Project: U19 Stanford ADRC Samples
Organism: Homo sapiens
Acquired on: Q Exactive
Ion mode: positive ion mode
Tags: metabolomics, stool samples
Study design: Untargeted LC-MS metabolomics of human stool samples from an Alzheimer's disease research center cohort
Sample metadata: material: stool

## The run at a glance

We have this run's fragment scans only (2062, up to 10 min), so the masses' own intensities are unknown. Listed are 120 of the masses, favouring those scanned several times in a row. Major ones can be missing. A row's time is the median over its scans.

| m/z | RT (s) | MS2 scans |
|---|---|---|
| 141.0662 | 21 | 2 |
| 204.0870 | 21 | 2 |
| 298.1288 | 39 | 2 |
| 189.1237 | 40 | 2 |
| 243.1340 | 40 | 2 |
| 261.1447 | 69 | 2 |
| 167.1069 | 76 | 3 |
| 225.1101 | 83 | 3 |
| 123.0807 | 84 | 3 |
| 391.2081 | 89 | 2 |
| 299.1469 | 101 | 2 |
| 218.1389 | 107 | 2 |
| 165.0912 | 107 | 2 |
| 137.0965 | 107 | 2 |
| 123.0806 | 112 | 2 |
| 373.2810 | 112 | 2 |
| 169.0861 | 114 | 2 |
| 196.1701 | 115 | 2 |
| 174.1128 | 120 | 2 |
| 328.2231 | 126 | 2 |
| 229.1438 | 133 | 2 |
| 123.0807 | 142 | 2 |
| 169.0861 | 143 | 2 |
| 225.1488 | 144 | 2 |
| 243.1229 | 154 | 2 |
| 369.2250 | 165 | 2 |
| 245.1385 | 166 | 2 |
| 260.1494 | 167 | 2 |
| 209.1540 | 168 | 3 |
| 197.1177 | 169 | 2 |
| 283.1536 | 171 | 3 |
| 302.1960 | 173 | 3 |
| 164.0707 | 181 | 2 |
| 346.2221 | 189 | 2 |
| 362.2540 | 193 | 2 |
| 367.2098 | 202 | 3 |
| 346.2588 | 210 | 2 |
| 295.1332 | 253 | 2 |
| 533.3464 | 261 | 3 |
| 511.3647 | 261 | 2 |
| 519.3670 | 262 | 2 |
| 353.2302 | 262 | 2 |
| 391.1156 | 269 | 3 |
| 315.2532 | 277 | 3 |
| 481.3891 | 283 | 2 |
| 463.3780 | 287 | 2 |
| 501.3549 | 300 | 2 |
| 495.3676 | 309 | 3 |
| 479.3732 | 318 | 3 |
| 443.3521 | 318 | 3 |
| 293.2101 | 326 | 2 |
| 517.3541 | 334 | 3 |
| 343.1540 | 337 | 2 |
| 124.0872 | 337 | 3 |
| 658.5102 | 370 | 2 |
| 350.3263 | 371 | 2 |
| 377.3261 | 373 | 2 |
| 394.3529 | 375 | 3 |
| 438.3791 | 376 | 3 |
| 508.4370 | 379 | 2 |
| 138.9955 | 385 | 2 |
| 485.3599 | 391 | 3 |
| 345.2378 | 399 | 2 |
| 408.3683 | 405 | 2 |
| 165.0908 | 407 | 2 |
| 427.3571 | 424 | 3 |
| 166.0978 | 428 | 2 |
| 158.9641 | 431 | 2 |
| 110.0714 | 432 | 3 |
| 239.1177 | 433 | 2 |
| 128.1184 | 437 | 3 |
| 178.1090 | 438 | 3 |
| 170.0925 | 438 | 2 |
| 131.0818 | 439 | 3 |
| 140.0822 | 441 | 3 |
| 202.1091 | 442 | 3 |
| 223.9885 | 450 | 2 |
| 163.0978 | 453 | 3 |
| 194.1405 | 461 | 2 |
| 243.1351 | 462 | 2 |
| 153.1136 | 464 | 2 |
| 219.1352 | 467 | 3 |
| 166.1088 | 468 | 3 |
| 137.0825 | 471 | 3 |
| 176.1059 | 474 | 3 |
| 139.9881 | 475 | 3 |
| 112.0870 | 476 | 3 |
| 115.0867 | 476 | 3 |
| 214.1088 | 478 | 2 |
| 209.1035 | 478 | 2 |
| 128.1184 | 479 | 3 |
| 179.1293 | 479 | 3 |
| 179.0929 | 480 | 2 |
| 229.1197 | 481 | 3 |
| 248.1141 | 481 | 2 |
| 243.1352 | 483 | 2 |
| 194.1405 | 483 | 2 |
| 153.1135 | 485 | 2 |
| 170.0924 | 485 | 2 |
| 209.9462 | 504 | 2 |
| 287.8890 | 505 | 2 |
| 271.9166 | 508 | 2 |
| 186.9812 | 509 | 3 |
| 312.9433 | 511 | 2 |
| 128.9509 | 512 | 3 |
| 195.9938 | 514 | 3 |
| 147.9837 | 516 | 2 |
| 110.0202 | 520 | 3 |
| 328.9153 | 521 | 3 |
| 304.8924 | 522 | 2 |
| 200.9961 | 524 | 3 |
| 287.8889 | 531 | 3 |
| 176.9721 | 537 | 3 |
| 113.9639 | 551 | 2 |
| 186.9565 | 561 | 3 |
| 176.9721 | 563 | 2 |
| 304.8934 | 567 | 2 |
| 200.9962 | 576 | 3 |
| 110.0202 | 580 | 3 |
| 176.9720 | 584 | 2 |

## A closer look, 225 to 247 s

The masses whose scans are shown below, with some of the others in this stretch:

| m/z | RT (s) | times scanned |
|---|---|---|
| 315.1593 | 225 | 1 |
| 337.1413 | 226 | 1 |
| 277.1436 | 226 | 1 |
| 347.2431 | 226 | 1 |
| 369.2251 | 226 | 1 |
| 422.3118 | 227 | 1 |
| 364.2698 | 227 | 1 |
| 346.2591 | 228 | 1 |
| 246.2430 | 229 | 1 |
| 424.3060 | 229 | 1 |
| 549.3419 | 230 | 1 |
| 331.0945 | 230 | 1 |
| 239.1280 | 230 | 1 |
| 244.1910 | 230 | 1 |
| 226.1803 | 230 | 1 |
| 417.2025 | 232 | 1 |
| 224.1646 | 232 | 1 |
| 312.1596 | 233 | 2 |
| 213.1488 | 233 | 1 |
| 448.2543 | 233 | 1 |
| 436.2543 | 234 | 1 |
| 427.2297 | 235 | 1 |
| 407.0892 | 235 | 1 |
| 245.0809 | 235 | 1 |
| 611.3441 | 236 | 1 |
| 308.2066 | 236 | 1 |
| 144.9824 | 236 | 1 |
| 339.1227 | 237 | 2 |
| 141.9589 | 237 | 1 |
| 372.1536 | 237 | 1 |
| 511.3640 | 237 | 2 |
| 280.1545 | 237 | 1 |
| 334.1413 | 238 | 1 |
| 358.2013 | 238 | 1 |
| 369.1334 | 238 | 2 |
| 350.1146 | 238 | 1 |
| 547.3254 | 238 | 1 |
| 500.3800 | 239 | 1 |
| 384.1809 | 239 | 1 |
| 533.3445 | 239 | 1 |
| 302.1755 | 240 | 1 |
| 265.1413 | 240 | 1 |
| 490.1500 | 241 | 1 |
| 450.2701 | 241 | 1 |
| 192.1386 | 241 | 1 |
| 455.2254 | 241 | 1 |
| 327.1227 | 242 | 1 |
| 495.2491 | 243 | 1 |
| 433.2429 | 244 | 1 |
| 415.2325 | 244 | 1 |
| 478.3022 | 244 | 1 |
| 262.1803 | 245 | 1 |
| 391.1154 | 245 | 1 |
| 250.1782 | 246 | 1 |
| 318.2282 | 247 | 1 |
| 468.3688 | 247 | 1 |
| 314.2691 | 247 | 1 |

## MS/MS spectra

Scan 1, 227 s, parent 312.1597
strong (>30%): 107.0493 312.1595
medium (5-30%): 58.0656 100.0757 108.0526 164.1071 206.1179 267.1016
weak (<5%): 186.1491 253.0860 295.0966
Ion formula C19H22NO3+; adduct and structure open.
Annotated peaks: 58.0656 C3H8N+; 100.0757 C5H10NO+; 107.0493 C7H7O+; 164.1071 C10H14NO+; 206.1179 C12H16NO2+; 267.1016 C17H15O3+; 312.1595 precursor

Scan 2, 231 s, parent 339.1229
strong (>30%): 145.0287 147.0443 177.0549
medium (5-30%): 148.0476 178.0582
Level 3: C20H18O5 | [M+H]+ | Demethoxycurcumin or isomer | COc1cc(C=CC(=O)CC(=O)C=Cc2ccc(O)cc2)ccc1O. Compound class: Phenylpropanoids and polyketides > Diarylheptanoids.
Annotated peaks: 145.0287 C9H5O2+; 147.0443 C9H7O2+; 177.0549 C10H9O3+

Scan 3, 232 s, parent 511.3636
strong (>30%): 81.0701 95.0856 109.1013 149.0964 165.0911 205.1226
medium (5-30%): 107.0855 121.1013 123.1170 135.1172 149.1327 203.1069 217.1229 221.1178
C29H51O7+; most likely C29H50O7 as [M+H]+. No structure assigned.
Annotated peaks: 81.0701 C6H9+; 95.0856 C7H11+; 107.0855 C8H11+; 109.1013 C8H13+; 121.1013 C9H13+; 123.1170 C9H15+; 135.1172 C10H15+; 149.0964 C10H13O+; 149.1327 C11H17+; 165.0911 C10H13O2+; 203.1069 C13H15O2+; 205.1226 C13H17O2+; 217.1229 C14H17O2+; 221.1178 C13H17O3+
Possible structures for C29H50O7 [M+H]+ (probability): CC1=C(C)C(=O)C(CCC(C)(O)CCCC(C)(O)CCCC(C)(O)CCC(O)C(C)(C)O)=C(C)C1=O (in silico), p=0.12; other, p=0.88

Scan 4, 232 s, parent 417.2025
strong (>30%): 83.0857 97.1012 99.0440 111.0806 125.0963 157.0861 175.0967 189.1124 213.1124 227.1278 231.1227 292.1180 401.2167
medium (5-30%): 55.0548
Tentative formulas, best first: C22H29N2O6+ 0.66. If right, neutral C22H28N2O6, [M+H]+. If C22H29N2O6+: fragment formulas: 292.1180 C15H18NO5+, 231.1227 C11H19O5+, 227.1278 C12H19O4+, 213.1124 C11H17O4+, 189.1124 C9H17O4+, 175.0967 C8H15O4+, 157.0861 C8H13O3+, 125.0963 C8H13O+, 111.0806 C7H11O+, 99.0440 C5H7O2+, 97.1012 C7H13+, 83.0857 C6H11+, 55.0548 C4H7+.

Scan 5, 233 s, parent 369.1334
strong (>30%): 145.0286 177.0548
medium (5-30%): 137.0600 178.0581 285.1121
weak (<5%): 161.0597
Neutral formula C21H20O6 ([M+H]+); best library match curcumin, SMILES COc1cc(C=CC(=O)CC(=O)C=Cc2ccc(O)c(OC)c2)ccc1O. The isomer COc1cc(C=CC(=O)C=C(O)C=Cc2ccc(O)c(OC)c2)ccc1O fits about as well. Class: Diarylheptanoids.
Annotated peaks: 137.0600 C8H9O2+; 145.0286 C9H5O2+; 161.0597 C10H9O2+; 177.0548 C10H9O3+; 285.1121 C17H17O4+

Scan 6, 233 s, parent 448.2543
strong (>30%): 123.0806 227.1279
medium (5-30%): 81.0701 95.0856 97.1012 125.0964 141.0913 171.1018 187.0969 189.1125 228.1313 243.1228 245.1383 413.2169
Tentative composition C21H38NO9+.
Annotated peaks: 81.0701 C6H9+; 95.0856 C7H11+; 97.1012 C7H13+; 123.0806 C8H11O+; 125.0964 C8H13O+; 141.0913 C8H13O2+; 171.1018 C9H15O3+; 187.0969 C9H15O4+; 189.1125 C9H17O4+; 227.1279 C12H19O4+; 243.1228 C12H19O5+; 245.1383 C12H21O5+; 413.2169 C21H33O8+

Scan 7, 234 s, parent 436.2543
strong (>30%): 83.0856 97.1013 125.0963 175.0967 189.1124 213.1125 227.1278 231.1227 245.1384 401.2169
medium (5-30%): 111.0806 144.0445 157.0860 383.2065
Tentative composition C20H38NO9+.
Annotated peaks: 83.0856 C6H11+; 97.1013 C7H13+; 111.0806 C7H11O+; 125.0963 C8H13O+; 157.0860 C8H13O3+; 175.0967 C8H15O4+; 189.1124 C9H17O4+; 213.1125 C11H17O4+; 227.1278 C12H19O4+; 231.1227 C11H19O5+; 245.1384 C12H21O5+; 383.2065 C20H31O7+; 401.2169 C20H33O8+

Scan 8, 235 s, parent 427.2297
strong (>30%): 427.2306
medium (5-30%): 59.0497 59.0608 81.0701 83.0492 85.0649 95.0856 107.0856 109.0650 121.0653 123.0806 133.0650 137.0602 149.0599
Tentative composition C20H36NaO8+. This scan alone may not settle the call.
Annotated peaks: 59.0497 C3H7O+; 81.0701 C6H9+; 83.0492 C5H7O+; 85.0649 C5H9O+; 95.0856 C7H11+; 107.0856 C8H11+; 109.0650 C7H9O+; 121.0653 C8H9O+; 123.0806 C8H11O+; 133.0650 C9H9O+; 137.0602 C8H9O2+; 149.0599 C9H9O2+; 427.2306 precursor

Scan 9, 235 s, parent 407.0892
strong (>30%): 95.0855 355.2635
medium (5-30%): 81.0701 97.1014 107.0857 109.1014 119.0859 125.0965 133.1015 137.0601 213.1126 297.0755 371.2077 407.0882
Tentative composition C21H20KO6+. This ion alone may not settle the call.
Annotated peaks: 81.0701 C6H9+; 95.0855 C7H11+; 97.1014 C7H13+; 107.0857 C8H11+; 109.1014 C8H13+; 119.0859 C9H11+; 125.0965 C8H13O+; 133.1015 C10H13+; 137.0601 C8H9O2+; 297.0755 C17H13O5+; 407.0882 precursor

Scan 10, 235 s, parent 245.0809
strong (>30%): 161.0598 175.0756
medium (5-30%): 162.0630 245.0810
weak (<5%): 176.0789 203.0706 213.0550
Ion formula C14H13O4+; adduct and structure open.
Annotated peaks: 161.0598 C10H9O2+; 175.0756 C11H11O2+; 245.0810 precursor
Possible structures (probability): COc1cc(C=CC2CC(O)=CC(=O)O2)ccc1O as [M+H-H2O]+, p=0.09; COc1ccc(C=Cc2cc(=O)cc(O)o2)cc1 as [M+H]+ (in silico), p=0.04; other, p=0.87

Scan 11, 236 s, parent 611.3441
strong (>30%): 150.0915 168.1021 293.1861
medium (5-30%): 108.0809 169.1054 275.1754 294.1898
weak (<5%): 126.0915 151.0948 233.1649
Tentative composition C33H47N4O7+. Likely class: Tetrapyrroles and derivatives.
Annotated peaks: 108.0809 C7H10N+; 126.0915 C7H12NO+; 150.0915 C9H12NO+; 168.1021 C9H14NO2+; 233.1649 C14H21N2O+; 275.1754 C16H23N2O2+; 293.1861 C16H25N2O3+

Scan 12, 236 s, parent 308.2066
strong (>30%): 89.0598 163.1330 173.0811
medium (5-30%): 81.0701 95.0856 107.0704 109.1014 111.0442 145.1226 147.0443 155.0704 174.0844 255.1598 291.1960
Ion formula C14H30NO6+; adduct and structure open.
Annotated peaks: 81.0701 C6H9+; 89.0598 C4H9O2+; 95.0856 C7H11+; 107.0704 C4H11O3+; 109.1014 C8H13+; 111.0442 C6H7O2+; 145.1226 C8H17O2+; 147.0443 C9H7O2+; 155.0704 C8H11O3+; 163.1330 C8H19O3+; 255.1598 C14H23O4+

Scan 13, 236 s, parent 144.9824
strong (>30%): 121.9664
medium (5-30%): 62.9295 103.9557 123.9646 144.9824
Reads as inorganic or metal-containing ion.

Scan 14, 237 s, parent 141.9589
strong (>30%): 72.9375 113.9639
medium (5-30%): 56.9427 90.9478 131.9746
Reads as inorganic or metal-containing ion.

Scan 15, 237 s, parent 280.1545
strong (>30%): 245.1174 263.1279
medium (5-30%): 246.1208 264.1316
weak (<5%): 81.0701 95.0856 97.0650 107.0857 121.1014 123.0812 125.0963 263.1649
C15H22NO4+; most likely C15H18O4 as [M+NH4]+. No structure assigned.
Annotated peaks: 81.0701 C6H9+; 95.0856 C7H11+; 245.1174 C15H17O3+; 263.1279 C15H19O4+

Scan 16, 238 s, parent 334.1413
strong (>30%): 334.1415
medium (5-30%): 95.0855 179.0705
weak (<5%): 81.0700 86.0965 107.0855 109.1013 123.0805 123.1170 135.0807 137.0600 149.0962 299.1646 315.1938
Ion formula C19H21NNaO3+; adduct and structure open. This ion alone may not settle the call.
Annotated peaks: 81.0700 C6H9+; 86.0965 C5H12N+; 95.0855 C7H11+; 107.0855 C8H11+; 109.1013 C8H13+; 123.0805 C8H11O+; 123.1170 C9H15+; 135.0807 C9H11O+; 137.0600 C8H9O2+; 149.0962 C10H13O+; 179.0705 C10H11O3+; 334.1415 precursor

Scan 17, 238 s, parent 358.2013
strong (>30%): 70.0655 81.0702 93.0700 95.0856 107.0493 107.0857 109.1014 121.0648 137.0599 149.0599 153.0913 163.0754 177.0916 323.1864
Tentative composition C21H28NO4+.
Annotated peaks: 70.0655 C4H8N+; 81.0702 C6H9+; 93.0700 C7H9+; 95.0856 C7H11+; 107.0493 C7H7O+; 107.0857 C8H11+; 109.1014 C8H13+; 121.0648 C8H9O+; 137.0599 C8H9O2+; 149.0599 C9H9O2+; 153.0913 C9H13O2+; 163.0754 C10H11O2+; 177.0916 C11H13O2+

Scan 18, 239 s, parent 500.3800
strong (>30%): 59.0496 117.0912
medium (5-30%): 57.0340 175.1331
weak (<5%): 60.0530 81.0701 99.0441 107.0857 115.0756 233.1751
Tentatively PPG (8), CC(O)COC(C)COC(C)COC(C)COC(C)COC(C)COC(C)COC(C)CO (C24H50O9, [M+NH4]+).
Annotated peaks: 57.0340 C3H5O+; 59.0496 C3H7O+; 81.0701 C6H9+; 115.0756 C6H11O2+; 117.0912 C6H13O2+; 175.1331 C9H19O3+; 233.1751 C12H25O4+
Possible structures for C24H50O9 [M+NH4]+ (probability): PPG (8), CC(O)COC(C)COC(C)COC(C)COC(C)COC(C)COC(C)COC(C)CO, p=0.57; CC(O)COC(C)COC(C)COC(C)COCC(C)OCC(C)OCC(C)OCC(C)O, p=0.08; other, p=0.35

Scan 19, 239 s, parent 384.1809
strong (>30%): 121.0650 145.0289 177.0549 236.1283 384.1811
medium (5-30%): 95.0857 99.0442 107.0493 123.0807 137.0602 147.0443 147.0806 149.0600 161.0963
Tentative composition C22H26NO5+.
Annotated peaks: 95.0857 C7H11+; 99.0442 C5H7O2+; 107.0493 C7H7O+; 121.0650 C8H9O+; 123.0807 C8H11O+; 137.0602 C8H9O2+; 145.0289 C9H5O2+; 147.0443 C9H7O2+; 147.0806 C10H11O+; 149.0600 C9H9O2+; 161.0963 C11H13O+; 177.0549 C10H9O3+; 236.1283 C13H18NO3+; 384.1811 precursor

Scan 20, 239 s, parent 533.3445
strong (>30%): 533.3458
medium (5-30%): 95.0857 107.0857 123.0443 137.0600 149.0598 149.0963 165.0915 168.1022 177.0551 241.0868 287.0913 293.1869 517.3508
Appears at about the same time as scan 3, and together they fit one molecule, C29H50O7, as [M+H]+ there and [M+Na]+ here. The ion is then C29H50NaO7+.
Annotated peaks: 95.0857 C7H11+; 107.0857 C8H11+; 123.0443 C7H7O2+; 137.0600 C8H9O2+; 149.0598 C9H9O2+; 149.0963 C10H13O+; 165.0915 C10H13O2+; 177.0551 C10H9O3+; 241.0868 C15H13O3+; 533.3458 precursor

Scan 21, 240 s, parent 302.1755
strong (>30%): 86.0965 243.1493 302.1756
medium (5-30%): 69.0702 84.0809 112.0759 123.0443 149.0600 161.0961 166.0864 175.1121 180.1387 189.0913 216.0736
C18H24NO3+; most likely C18H23NO3 as [M+H]+. No structure assigned.
Annotated peaks: 69.0702 C5H9+; 84.0809 C5H10N+; 86.0965 C5H12N+; 112.0759 C6H10NO+; 123.0443 C7H7O2+; 149.0600 C9H9O2+; 161.0961 C11H13O+; 166.0864 C9H12NO2+; 175.1121 C12H15O+; 180.1387 C11H18NO+; 189.0913 C12H13O2+; 302.1756 precursor
Possible structures for C18H23NO3 [M+H]+ (probability): O=C(C=CC=CCCc1ccc(O)c(O)c1)N1CCCCC1 (in silico), p=0.22; other, p=0.78

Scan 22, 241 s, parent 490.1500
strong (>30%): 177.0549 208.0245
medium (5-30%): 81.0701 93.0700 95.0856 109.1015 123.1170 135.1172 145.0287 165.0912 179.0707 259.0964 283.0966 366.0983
Tentative formulas, best first: C27H24NO8+ 0.86. If C27H24NO8+: fragments: 366.0983 C20H16NO6+, 283.0966 C17H15O4+, 259.0964 C15H15O4+, 208.0245 C9H6NO5+, 179.0707 C10H11O3+, 177.0549 C10H9O3+, 165.0912 C10H13O2+, 145.0287 C9H5O2+, 135.1172 C10H15+, 123.1170 C9H15+, 109.1015 C8H13+, 95.0856 C7H11+, 93.0700 C7H9+, 81.0701 C6H9+.

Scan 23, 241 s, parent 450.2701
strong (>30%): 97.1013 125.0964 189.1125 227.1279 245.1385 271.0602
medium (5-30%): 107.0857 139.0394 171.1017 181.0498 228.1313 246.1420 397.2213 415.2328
Tentative composition C21H40NO9+.
Annotated peaks: 97.1013 C7H13+; 107.0857 C8H11+; 125.0964 C8H13O+; 139.0394 C7H7O3+; 171.1017 C9H15O3+; 181.0498 C9H9O4+; 189.1125 C9H17O4+; 227.1279 C12H19O4+; 245.1385 C12H21O5+; 415.2328 C21H35O8+

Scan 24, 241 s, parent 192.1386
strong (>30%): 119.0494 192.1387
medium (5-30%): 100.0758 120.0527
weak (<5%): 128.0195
Ion formula C12H18NO+; adduct and structure open. Likely class: Benzene and substituted derivatives.
Annotated peaks: 100.0758 C5H10NO+; 119.0494 C8H7O+; 192.1387 precursor

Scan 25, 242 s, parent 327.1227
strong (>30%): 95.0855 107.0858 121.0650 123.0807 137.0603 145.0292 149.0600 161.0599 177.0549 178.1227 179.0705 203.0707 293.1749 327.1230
Tentative composition C19H19O5+.
Annotated peaks: 95.0855 C7H11+; 107.0858 C8H11+; 121.0650 C8H9O+; 123.0807 C8H11O+; 137.0603 C8H9O2+; 145.0292 C9H5O2+; 149.0600 C9H9O2+; 161.0599 C10H9O2+; 177.0549 C10H9O3+; 179.0705 C10H11O3+; 203.0707 C12H11O3+; 327.1230 precursor

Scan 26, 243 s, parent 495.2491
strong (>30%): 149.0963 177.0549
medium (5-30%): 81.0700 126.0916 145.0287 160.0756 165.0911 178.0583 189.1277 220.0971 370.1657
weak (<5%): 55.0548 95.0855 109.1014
C28H35N2O6+; most likely C28H34N2O6 as [M+H]+. No structure assigned. Likely class: Cinnamic acids and derivatives.
Annotated peaks: 55.0548 C4H7+; 81.0700 C6H9+; 95.0855 C7H11+; 109.1014 C8H13+; 126.0916 C7H12NO+; 145.0287 C9H5O2+; 149.0963 C10H13O+; 160.0756 C10H10NO+; 165.0911 C10H13O2+; 177.0549 C10H9O3+; 189.1277 C13H17O+; 220.0971 C12H14NO3+; 370.1657 C21H24NO5+

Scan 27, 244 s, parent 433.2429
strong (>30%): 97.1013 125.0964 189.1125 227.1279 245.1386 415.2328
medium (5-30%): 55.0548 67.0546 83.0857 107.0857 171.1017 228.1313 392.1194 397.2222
Tentative composition C21H37O9+.
Annotated peaks: 55.0548 C4H7+; 67.0546 C5H7+; 83.0857 C6H11+; 97.1013 C7H13+; 107.0857 C8H11+; 125.0964 C8H13O+; 171.1017 C9H15O3+; 189.1125 C9H17O4+; 227.1279 C12H19O4+; 245.1386 C12H21O5+; 397.2222 C21H33O7+; 415.2328 C21H35O8+

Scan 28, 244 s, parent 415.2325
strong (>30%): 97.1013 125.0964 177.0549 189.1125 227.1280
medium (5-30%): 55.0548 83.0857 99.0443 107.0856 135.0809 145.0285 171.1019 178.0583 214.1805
Ion formula C21H35O8+; adduct and structure open.
Annotated peaks: 55.0548 C4H7+; 83.0857 C6H11+; 97.1013 C7H13+; 99.0443 C5H7O2+; 107.0856 C8H11+; 125.0964 C8H13O+; 135.0809 C9H11O+; 145.0285 C9H5O2+; 171.1019 C9H15O3+; 177.0549 C10H9O3+; 189.1125 C9H17O4+; 227.1280 C12H19O4+

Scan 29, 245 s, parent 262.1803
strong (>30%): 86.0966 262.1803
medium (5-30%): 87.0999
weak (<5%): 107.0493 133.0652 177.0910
C16H24NO2+; most likely C16H23NO2 as [M+H]+. No structure assigned.
Annotated peaks: 86.0966 C5H12N+; 133.0652 C9H9O+; 177.0910 C11H13O2+; 262.1803 precursor
Possible structures for C16H23NO2 [M+H]+ (probability): O=C(CCCCc1ccc(O)cc1)N1CCCCC1 (in silico), p=0.20; other, p=0.80

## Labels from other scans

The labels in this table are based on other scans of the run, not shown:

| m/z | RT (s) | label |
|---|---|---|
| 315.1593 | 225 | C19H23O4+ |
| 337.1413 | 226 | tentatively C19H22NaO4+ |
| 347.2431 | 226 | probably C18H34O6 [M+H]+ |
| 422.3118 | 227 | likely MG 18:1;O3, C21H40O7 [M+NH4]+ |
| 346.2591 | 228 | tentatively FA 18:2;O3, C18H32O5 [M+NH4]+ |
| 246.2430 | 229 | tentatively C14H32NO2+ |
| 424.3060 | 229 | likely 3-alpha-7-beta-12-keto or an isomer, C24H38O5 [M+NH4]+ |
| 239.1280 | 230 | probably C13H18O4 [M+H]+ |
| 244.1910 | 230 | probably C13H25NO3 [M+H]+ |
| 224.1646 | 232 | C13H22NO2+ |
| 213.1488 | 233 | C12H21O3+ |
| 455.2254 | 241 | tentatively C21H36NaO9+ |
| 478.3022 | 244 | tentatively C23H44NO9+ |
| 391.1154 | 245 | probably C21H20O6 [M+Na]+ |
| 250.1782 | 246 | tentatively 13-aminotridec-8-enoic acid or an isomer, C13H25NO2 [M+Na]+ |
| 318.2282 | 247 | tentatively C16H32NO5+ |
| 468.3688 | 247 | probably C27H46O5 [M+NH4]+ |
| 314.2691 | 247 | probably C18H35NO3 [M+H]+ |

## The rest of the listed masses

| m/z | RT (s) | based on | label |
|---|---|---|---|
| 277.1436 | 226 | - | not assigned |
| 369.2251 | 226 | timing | probably [M+Na]+ of the molecule that gives 347.2431 (C18H34O6) |
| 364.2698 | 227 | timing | probably [M+NH4]+ of the molecule that gives 347.2431 (C18H34O6) |
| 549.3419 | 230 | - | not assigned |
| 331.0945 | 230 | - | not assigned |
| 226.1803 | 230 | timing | probably [M+H-H2O]+ of the molecule that gives 244.1910 (C13H25NO3) |
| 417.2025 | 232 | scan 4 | not assigned |
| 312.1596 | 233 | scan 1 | C19H22NO3+ |
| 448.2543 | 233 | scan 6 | tentatively C21H38NO9+ |
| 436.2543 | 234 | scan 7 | tentatively C20H38NO9+ |
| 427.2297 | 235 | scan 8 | tentatively C20H36NaO8+ |
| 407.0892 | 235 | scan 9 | tentatively C21H20KO6+ |
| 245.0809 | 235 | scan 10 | C14H13O4+ |
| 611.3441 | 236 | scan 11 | tentatively C33H47N4O7+ |
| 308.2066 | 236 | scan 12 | C14H30NO6+ |
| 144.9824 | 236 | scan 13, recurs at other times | probably an inorganic or metal-containing ion (perhaps background, or a peak's tail) |
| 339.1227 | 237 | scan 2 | tentatively Demethoxycurcumin or an isomer, C20H18O5 [M+H]+ |
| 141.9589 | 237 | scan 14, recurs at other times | probably an inorganic or metal-containing ion (perhaps background, or a peak's tail) |
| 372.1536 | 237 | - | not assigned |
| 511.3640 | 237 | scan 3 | probably C29H50O7 [M+H]+ |
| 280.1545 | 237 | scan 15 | probably C15H18O4 [M+NH4]+ |
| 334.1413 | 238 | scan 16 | probably C19H21NNaO3+ |
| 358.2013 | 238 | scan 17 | tentatively C21H28NO4+ |
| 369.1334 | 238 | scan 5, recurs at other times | putatively curcumin or an isomer, C21H20O6 [M+H]+ (perhaps background, or a peak's tail) |
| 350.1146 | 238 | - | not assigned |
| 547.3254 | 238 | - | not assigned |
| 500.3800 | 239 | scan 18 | tentatively PPG (8), C24H50O9 [M+NH4]+, usually a lab contaminant |
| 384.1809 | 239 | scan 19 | tentatively C22H26NO5+ |
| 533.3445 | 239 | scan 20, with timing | probably [M+Na]+ of the molecule that gives 511.3640 (C29H50O7) |
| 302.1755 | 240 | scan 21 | probably C18H23NO3 [M+H]+ |
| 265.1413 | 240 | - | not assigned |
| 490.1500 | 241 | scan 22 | not assigned |
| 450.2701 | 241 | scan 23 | tentatively C21H40NO9+ |
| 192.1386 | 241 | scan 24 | C12H18NO+ |
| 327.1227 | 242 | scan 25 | tentatively C19H19O5+ |
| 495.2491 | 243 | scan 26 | probably C28H34N2O6 [M+H]+ |
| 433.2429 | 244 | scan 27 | tentatively C21H37O9+ |
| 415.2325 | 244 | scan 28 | C21H35O8+ |
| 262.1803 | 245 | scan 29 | probably C16H23NO2 [M+H]+ |

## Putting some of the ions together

- At 226 s, 3 masses probably come from one molecule, C18H34O6: 347.2431 [M+H]+, 369.2251 [M+Na]+ and 364.2698 [M+NH4]+.
- At 230 s, 2 masses probably come from one molecule, C13H25NO3: 244.1910 [M+H]+ and 226.1803 [M+H-H2O]+.
- At 237 s, 2 masses probably come from one molecule, C29H50O7: 511.3640 [M+H]+ and 533.3445 [M+Na]+.